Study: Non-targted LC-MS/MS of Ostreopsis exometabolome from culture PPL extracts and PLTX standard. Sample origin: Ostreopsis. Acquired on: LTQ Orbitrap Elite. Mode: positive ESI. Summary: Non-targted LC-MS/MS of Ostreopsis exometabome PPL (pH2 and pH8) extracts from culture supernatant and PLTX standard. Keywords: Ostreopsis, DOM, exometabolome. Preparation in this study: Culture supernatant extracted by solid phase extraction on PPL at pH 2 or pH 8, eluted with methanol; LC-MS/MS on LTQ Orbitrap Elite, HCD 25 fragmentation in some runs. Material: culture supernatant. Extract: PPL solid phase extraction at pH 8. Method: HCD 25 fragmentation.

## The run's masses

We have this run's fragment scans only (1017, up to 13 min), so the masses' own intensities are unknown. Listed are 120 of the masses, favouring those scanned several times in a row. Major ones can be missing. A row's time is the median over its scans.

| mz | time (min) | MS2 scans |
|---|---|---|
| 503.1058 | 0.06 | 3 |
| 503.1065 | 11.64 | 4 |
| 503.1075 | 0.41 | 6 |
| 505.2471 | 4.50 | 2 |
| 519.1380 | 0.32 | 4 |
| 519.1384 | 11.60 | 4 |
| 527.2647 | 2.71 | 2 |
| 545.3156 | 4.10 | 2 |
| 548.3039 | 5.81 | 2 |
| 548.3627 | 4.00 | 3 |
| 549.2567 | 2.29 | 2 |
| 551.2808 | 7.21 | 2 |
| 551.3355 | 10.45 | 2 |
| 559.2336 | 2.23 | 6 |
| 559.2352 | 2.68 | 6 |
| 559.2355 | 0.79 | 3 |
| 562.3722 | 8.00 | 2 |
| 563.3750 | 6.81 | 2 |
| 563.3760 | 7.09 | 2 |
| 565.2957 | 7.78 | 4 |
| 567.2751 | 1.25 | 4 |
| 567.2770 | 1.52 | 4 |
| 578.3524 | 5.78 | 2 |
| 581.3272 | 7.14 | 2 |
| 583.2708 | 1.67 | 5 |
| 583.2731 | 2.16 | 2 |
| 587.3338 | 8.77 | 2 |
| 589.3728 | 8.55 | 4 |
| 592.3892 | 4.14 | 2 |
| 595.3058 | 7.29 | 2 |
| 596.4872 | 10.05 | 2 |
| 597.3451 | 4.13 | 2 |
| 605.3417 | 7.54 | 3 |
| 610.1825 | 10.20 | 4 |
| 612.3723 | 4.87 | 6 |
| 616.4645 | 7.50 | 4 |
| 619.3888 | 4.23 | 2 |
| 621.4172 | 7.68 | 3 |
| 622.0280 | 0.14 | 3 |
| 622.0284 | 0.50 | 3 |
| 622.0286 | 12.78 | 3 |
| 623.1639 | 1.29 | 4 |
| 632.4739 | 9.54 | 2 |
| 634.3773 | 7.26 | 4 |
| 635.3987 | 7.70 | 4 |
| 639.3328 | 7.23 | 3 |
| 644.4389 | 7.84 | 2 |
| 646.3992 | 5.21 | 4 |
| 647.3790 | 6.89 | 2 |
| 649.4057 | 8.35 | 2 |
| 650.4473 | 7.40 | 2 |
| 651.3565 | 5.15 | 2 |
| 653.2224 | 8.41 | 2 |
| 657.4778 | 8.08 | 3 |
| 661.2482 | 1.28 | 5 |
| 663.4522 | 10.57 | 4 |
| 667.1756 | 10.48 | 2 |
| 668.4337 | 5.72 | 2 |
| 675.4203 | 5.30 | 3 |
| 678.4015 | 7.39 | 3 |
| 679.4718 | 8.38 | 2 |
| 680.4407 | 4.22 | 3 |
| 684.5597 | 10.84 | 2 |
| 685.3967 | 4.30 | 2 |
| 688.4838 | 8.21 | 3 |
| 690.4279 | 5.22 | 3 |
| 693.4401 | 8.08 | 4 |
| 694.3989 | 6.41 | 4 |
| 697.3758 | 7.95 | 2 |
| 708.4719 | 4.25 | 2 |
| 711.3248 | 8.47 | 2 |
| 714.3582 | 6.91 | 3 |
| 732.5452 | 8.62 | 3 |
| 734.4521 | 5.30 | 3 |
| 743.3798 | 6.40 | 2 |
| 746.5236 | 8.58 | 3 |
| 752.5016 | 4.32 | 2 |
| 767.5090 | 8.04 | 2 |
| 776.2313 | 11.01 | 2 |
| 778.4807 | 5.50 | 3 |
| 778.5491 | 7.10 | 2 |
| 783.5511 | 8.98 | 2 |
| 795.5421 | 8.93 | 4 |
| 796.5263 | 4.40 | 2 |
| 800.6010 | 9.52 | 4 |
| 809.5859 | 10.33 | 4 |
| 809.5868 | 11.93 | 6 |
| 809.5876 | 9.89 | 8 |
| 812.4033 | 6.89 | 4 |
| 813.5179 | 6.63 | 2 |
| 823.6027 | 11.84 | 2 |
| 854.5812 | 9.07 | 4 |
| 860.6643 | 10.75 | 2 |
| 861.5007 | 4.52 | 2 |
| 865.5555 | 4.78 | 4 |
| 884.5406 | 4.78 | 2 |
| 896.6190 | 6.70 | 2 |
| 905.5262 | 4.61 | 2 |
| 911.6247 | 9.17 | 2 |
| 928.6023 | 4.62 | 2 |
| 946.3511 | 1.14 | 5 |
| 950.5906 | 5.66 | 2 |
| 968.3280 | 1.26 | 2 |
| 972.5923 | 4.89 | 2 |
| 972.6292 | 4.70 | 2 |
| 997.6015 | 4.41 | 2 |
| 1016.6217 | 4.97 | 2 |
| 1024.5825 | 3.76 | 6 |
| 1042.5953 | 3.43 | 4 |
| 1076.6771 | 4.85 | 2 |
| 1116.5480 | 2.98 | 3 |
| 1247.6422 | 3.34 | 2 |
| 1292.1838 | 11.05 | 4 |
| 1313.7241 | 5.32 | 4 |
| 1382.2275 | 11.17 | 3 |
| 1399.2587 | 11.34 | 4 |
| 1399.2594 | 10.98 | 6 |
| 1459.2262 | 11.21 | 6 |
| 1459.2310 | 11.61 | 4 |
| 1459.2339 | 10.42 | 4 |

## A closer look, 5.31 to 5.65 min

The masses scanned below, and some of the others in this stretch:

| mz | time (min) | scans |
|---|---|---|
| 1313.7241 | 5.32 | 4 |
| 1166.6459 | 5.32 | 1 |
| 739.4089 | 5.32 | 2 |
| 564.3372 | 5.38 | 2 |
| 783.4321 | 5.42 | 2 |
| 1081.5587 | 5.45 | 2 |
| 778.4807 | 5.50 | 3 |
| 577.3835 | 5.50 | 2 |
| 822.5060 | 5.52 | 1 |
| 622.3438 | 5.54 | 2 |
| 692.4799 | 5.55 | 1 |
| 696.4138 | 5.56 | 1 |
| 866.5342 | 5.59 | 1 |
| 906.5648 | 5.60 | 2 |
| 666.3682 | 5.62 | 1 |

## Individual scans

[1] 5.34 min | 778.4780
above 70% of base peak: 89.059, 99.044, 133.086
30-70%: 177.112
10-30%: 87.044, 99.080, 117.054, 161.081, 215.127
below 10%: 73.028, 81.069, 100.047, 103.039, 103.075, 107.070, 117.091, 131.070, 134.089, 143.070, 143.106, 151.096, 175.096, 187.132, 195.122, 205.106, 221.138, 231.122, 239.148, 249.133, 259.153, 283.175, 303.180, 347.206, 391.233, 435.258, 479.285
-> Likely formula C35H68O17 ([M+NH4]+, ion C35H72NO17+).
Annotated peaks: 73.028 = C3H5O2+; 87.044 = C4H7O2+; 89.059 = C4H9O2+; 99.044 = C5H7O2+; 99.080 = C6H11O+; 103.039 = C4H7O3+; 107.070 = C4H11O3+; 117.054 = C5H9O3+; 131.070 = C6H11O3+; 143.106 = C8H15O2+; 161.081 = C7H13O4+; 175.096 = C8H15O4+; 177.112 = C8H17O4+; 187.132 = C10H19O3+; 205.106 = C9H17O5+; 215.127 = C11H19O4+; 221.138 = C10H21O5+; 239.148 = C10H23O6+; 259.153 = C13H23O5+; 283.175 = C12H27O7+; 303.180 = C15H27O6+; 347.206 = C17H31O7+; 391.233 = C19H35O8+
Candidates for C35H68O17 [M+NH4]+, with the chance of each: C#CCOCCOCCOCCOCCOCCOCCOCCOCCOCCOCCOCCOCCOCCOCCOCCOCCO, p=16%; none of these, p=84%

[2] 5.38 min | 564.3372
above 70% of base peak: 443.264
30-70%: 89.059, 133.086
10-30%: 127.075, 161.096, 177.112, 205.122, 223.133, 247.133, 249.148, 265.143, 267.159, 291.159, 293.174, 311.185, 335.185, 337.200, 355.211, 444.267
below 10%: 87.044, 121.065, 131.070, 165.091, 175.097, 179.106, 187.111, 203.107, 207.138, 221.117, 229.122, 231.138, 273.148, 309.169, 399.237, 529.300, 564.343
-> Likely formula C27H46O11 ([M+NH4]+, ion C27H50NO11+).
Annotated peaks: 87.044 = C4H7O2+; 89.059 = C4H9O2+; 121.065 = C8H9O+; 127.075 = C7H11O2+; 131.070 = C6H11O3+; 161.096 = C11H13O+; 165.091 = C10H13O2+; 175.097 = C8H15O4+; 177.112 = C8H17O4+; 179.106 = C11H15O2+; 187.111 = C13H15O+; 203.107 = C13H15O2+; 205.122 = C13H17O2+; 207.138 = C13H19O2+; 221.117 = C13H17O3+; 223.133 = C13H19O3+; 229.122 = C15H17O2+; 231.138 = C15H19O2+; 247.133 = C15H19O3+; 249.148 = C15H21O3+; 265.143 = C15H21O4+; 267.159 = C15H23O4+; 273.148 = C17H21O3+; 291.159 = C17H23O4+; 293.174 = C17H25O4+; 309.169 = C17H25O5+; 311.185 = C17H27O5+; 355.211 = C19H31O6+; 399.237 = C21H35O7+; 443.264 = C23H39O8+; 529.300 = C27H45O10+ (H2O + NH3 lost); 564.343 = precursor

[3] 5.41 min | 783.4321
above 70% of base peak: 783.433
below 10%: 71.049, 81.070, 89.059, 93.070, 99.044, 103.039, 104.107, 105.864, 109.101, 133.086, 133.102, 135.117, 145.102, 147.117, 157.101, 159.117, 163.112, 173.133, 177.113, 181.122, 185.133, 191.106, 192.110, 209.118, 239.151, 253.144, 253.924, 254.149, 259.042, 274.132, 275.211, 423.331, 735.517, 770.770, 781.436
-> Likely formula C35H68O17 ([M+Na]+, ion C35H68NaO17+). Another ion of the same compound would help confirm this.
Annotated peaks: 71.049 = C4H7O+; 81.070 = C6H9+; 89.059 = C4H9O2+; 93.070 = C7H9+; 99.044 = C5H7O2+; 103.039 = C4H7O3+; 109.101 = C8H13+; 135.117 = C10H15+; 145.102 = C11H13+; 147.117 = C11H15+; 157.101 = C12H13+; 159.117 = C12H15+; 163.112 = C11H15O+; 177.113 = C8H17O4+; 181.122 = C11H17O2+; 185.133 = C14H17+; 191.106 = C12H15O2+; 209.118 = C12H17O3+; 253.144 = C14H21O4+; 259.042 = C8H12NaO8+; 423.331 = C22H47O7+; 783.433 = precursor

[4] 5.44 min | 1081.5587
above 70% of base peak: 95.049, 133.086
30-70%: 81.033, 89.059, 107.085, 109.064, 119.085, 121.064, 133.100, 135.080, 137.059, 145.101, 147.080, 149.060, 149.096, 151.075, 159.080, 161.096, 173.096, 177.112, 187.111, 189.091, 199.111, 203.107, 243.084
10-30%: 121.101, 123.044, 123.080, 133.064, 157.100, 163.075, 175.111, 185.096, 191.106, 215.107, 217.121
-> Low-mass fragments fit 157.100 C12H13+, 145.101 C11H13+, 121.101 C9H13+, 119.085 C9H11+, 107.085 C8H11+, 89.059 C4H9O2+.

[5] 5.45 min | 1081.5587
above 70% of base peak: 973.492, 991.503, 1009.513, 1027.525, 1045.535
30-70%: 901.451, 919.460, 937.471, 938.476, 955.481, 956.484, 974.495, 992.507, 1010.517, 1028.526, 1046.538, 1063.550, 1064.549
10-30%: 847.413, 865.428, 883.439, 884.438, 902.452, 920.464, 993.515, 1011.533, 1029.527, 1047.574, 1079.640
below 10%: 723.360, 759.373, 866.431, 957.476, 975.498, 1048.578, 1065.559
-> Precursor loses H2O to 1063.550, 2 H2O to 1045.535, 3 H2O to 1027.525.

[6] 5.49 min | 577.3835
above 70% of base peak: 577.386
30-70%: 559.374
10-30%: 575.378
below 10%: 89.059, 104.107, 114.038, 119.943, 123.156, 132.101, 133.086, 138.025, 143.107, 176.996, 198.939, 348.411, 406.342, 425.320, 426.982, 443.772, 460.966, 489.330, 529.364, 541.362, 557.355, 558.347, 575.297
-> Precursor loses H2O to 559.374. Low-mass fragments fit 104.107 C5H14NO+.

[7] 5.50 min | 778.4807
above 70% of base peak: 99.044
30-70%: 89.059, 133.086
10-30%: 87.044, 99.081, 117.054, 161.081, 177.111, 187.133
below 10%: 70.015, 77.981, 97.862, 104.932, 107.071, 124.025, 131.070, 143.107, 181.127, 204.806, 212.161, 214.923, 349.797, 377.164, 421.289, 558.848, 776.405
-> Likely formula C35H68O17 ([M+NH4]+, ion C35H72NO17+).
Annotated peaks: 87.044 = C4H7O2+; 89.059 = C4H9O2+; 99.044 = C5H7O2+; 99.081 = C6H11O+; 107.071 = C4H11O3+; 117.054 = C5H9O3+; 131.070 = C6H11O3+; 143.107 = C8H15O2+; 161.081 = C7H13O4+; 177.111 = C8H17O4+; 187.133 = C10H19O3+; 377.164 = C13H29O12+; 421.289 = C32H37+
Candidates for C35H68O17 [M+NH4]+, with the chance of each: C#CCOCCOCCOCCOCCOCCOCCOCCOCCOCCOCCOCCOCCOCCOCCOCCOCCO, p=16%; none of these, p=84%

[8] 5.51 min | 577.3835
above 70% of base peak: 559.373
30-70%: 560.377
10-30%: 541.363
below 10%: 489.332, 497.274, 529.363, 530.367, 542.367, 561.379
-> Ion formula probably C32H53N2O7+.
Annotated peaks: 529.363 = C31H49N2O5+ (CH4O2 lost); 541.363 = C32H49N2O5+ (2 H2O lost); 559.373 = C32H51N2O6+ (H2O lost)

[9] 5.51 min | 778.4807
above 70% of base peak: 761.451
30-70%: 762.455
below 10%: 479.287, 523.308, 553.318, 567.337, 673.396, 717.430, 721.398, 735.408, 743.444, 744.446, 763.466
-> Likely formula C35H68O17 ([M+NH4]+, ion C35H72NO17+). A better scan would help confirm this.
Annotated peaks: 743.444 = C35H67O16+ (H2O + NH3 lost); 761.451 = C35H69O17+ (NH3 lost)
Candidates for C35H68O17 [M+NH4]+, with the chance of each: C#CCOCCOCCOCCOCCOCCOCCOCCOCCOCCOCCOCCOCCOCCOCCOCCOCCO, p=14%; none of these, p=86%

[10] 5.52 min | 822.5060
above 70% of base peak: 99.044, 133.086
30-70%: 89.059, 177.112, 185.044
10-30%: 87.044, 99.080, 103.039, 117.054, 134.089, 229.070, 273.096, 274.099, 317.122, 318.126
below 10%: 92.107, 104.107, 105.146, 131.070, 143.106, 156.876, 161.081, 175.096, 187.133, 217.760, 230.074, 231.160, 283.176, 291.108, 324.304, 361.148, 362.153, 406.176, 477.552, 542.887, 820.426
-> Likely formula C37H72O18 ([M+NH4]+, ion C37H76NO18+).
Annotated peaks: 87.044 = C4H7O2+; 89.059 = C4H9O2+; 99.044 = C5H7O2+; 99.080 = C6H11O+; 103.039 = C4H7O3+; 117.054 = C5H9O3+; 131.070 = C6H11O3+; 143.106 = C8H15O2+; 161.081 = C7H13O4+; 175.096 = C8H15O4+; 177.112 = C8H17O4+; 185.044 = C8H9O5+; 187.133 = C10H19O3+; 229.070 = C10H13O6+; 273.096 = C12H17O7+; 274.099 = C19H14O2+•; 291.108 = C12H19O8+; 317.122 = C14H21O8+; 318.126 = C24H16N+; 361.148 = C16H25O9+; 362.153 = C26H20NO+

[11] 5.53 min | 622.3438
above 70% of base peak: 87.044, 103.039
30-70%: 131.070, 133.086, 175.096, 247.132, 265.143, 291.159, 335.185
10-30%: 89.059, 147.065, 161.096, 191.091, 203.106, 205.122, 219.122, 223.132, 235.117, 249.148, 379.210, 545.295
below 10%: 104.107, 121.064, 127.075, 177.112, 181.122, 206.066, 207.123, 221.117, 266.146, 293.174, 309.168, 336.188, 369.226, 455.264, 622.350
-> Likely formula C29H48O13 ([M+NH4]+, ion C29H52NO13+).
Annotated peaks: 87.044 = C4H7O2+; 89.059 = C4H9O2+; 103.039 = C4H7O3+; 121.064 = C8H9O+; 127.075 = C7H11O2+; 131.070 = C6H11O3+; 147.065 = C6H11O4+; 161.096 = C11H13O+; 175.096 = C8H15O4+; 177.112 = C8H17O4+; 181.122 = C11H17O2+; 191.091 = C8H15O5+; 203.106 = C13H15O2+; 205.122 = C13H17O2+; 206.066 = C7H12NO6+; 207.123 = C9H19O5+; 219.122 = C10H19O5+; 221.117 = C13H17O3+; 223.132 = C13H19O3+; 235.117 = C10H19O6+; 247.132 = C15H19O3+; 249.148 = C15H21O3+; 265.143 = C15H21O4+; 291.159 = C17H23O4+; 293.174 = C17H25O4+; 309.168 = C17H25O5+; 335.185 = C19H27O5+; 369.226 = C20H33O6+; 455.264 = C24H39O8+; 545.295 = C27H45O11+ (C2H7NO2 lost); 622.350 = precursor

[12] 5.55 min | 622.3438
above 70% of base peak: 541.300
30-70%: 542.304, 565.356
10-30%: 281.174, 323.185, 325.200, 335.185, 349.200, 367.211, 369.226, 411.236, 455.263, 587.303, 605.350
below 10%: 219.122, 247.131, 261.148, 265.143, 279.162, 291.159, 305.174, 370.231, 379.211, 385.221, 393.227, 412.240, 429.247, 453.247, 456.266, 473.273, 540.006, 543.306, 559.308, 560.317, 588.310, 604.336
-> Likely formula C29H48O13 ([M+NH4]+, ion C29H52NO13+). A better scan would help confirm this.
Annotated peaks: 219.122 = C10H19O5+; 247.131 = C15H19O3+; 261.148 = C16H21O3+; 265.143 = C15H21O4+; 281.174 = C16H25O4+; 291.159 = C17H23O4+; 305.174 = C18H25O4+; 323.185 = C18H27O5+; 325.200 = C18H29O5+; 335.185 = C19H27O5+; 367.211 = C20H31O6+; 369.226 = C20H33O6+; 385.221 = C20H33O7+; 411.236 = C22H35O7+; 429.247 = C22H37O8+; 455.263 = C24H39O8+; 473.273 = C24H41O9+; 541.300 = C28H45O10+; 559.308 = C28H47O11+ (CH5NO2 lost); 587.303 = C29H47O12+ (H2O + NH3 lost)

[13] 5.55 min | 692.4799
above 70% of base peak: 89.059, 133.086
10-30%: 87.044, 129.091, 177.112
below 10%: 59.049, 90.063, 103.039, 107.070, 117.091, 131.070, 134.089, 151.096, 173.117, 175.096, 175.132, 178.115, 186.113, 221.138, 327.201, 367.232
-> Ion formula probably C32H70NO14+. Class: Organooxygen compounds.
Annotated peaks: 87.044 = C4H7O2+; 89.059 = C4H9O2+; 107.070 = C4H11O3+; 117.091 = C6H13O2+; 129.091 = C7H13O2+; 131.070 = C6H11O3+; 175.096 = C8H15O4+; 177.112 = C8H17O4+; 221.138 = C10H21O5+
Candidates for C32H66O14 [M+NH4]+, with the chance of each: CC(CO)OCC(C)OCC(C)OCC(C)OCC(C)OCC(C)OCCOCCOCCOCCOCCOCCOCCO (in silico), p=10%; none of these, p=90%

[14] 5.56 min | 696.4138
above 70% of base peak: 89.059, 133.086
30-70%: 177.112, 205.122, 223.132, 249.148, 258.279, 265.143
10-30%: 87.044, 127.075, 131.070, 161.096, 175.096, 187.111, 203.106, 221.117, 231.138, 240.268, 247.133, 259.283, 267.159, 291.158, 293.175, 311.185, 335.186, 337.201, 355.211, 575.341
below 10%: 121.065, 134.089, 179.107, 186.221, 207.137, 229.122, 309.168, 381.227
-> Ranked ion formulas (unconfirmed): C33H62NO14+, score 0.19; C37H62NO9S+, score 0.08. Low-mass fragments fit 131.070 C6H11O3+, 127.075 C7H11O2+, 121.065 C8H9O+, 89.059 C4H9O2+, 87.044 C4H7O2+.

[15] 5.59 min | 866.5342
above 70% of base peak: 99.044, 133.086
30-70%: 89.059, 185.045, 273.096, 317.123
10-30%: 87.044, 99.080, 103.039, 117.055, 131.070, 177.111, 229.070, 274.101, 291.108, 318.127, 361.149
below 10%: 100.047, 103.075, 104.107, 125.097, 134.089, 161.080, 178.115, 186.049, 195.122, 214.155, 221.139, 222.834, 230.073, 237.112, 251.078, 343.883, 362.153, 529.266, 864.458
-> Likely formula C39H76O19 ([M+NH4]+, ion C39H80NO19+). A better scan would help confirm this.
Annotated peaks: 87.044 = C4H7O2+; 89.059 = C4H9O2+; 99.044 = C5H7O2+; 99.080 = C6H11O+; 103.039 = C4H7O3+; 103.075 = C5H11O2+; 117.055 = C5H9O3+; 125.097 = C8H13O+; 131.070 = C6H11O3+; 161.080 = C7H13O4+; 177.111 = C8H17O4+; 185.045 = C8H9O5+; 195.122 = C8H19O5+; 229.070 = C10H13O6+; 237.112 = C13H17O4+; 273.096 = C12H17O7+; 291.108 = C12H19O8+; 317.123 = C14H21O8+; 361.149 = C16H25O9+; 362.153 = C26H20NO+

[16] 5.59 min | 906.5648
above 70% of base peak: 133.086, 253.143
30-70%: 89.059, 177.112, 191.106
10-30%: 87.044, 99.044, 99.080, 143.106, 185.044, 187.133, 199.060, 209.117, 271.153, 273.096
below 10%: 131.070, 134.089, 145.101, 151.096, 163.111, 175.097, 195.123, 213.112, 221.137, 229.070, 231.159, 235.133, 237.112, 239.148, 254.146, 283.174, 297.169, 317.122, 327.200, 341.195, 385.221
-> Low-mass fragments fit 163.111 C11H15O+, 145.101 C11H13+, 143.106 C8H15O2+, 131.070 C6H11O3+, 89.059 C4H9O2+, 87.044 C4H7O2+.

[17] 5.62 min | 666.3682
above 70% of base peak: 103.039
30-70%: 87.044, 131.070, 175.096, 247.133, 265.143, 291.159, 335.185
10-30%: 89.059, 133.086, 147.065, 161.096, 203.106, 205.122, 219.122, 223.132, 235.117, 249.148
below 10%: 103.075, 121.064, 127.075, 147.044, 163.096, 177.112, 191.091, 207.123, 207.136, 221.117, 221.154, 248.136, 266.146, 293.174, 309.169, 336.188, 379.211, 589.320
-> Likely formula C31H52O14 ([M+NH4]+, ion C31H56NO14+).
Annotated peaks: 87.044 = C4H7O2+; 89.059 = C4H9O2+; 103.039 = C4H7O3+; 103.075 = C5H11O2+; 121.064 = C8H9O+; 127.075 = C7H11O2+; 131.070 = C6H11O3+; 147.044 = C9H7O2+; 147.065 = C6H11O4+; 161.096 = C11H13O+; 163.096 = C7H15O4+; 175.096 = C8H15O4+; 177.112 = C8H17O4+; 191.091 = C8H15O5+; 203.106 = C13H15O2+; 205.122 = C13H17O2+; 207.123 = C9H19O5+; 219.122 = C10H19O5+; 221.117 = C13H17O3+; 221.154 = C14H21O2+; 223.132 = C13H19O3+; 235.117 = C10H19O6+; 247.133 = C15H19O3+; 249.148 = C15H21O3+; 265.143 = C15H21O4+; 291.159 = C17H23O4+; 293.174 = C17H25O4+; 309.169 = C17H25O5+; 335.185 = C19H27O5+; 589.320 = C29H49O12+ (C2H7NO2 lost)

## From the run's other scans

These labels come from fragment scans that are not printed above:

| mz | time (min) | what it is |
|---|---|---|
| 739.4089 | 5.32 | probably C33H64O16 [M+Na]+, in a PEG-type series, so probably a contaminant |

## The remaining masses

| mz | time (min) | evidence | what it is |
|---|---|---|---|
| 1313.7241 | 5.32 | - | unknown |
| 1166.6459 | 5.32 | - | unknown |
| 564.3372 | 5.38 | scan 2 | probably C27H46O11 [M+NH4]+ |
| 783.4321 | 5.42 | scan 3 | probably C35H68O17 [M+Na]+ |
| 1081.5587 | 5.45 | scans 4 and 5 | unknown |
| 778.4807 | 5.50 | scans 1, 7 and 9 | probably C35H68O17 [M+NH4]+, in a PEG-type series, so probably a contaminant |
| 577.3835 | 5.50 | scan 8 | tentatively C32H53N2O7+ |
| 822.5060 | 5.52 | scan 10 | probably C37H72O18 [M+NH4]+, in a PEG-type series, so probably a contaminant |
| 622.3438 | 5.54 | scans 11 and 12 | probably C29H48O13 [M+NH4]+ |
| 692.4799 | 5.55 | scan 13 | tentatively C32H70NO14+ |
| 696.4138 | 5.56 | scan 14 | unknown |
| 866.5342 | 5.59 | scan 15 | probably C39H76O19 [M+NH4]+, in a PEG-type series, so probably a contaminant |
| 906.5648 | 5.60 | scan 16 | unknown |
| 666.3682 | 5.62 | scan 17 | probably C31H52O14 [M+NH4]+ |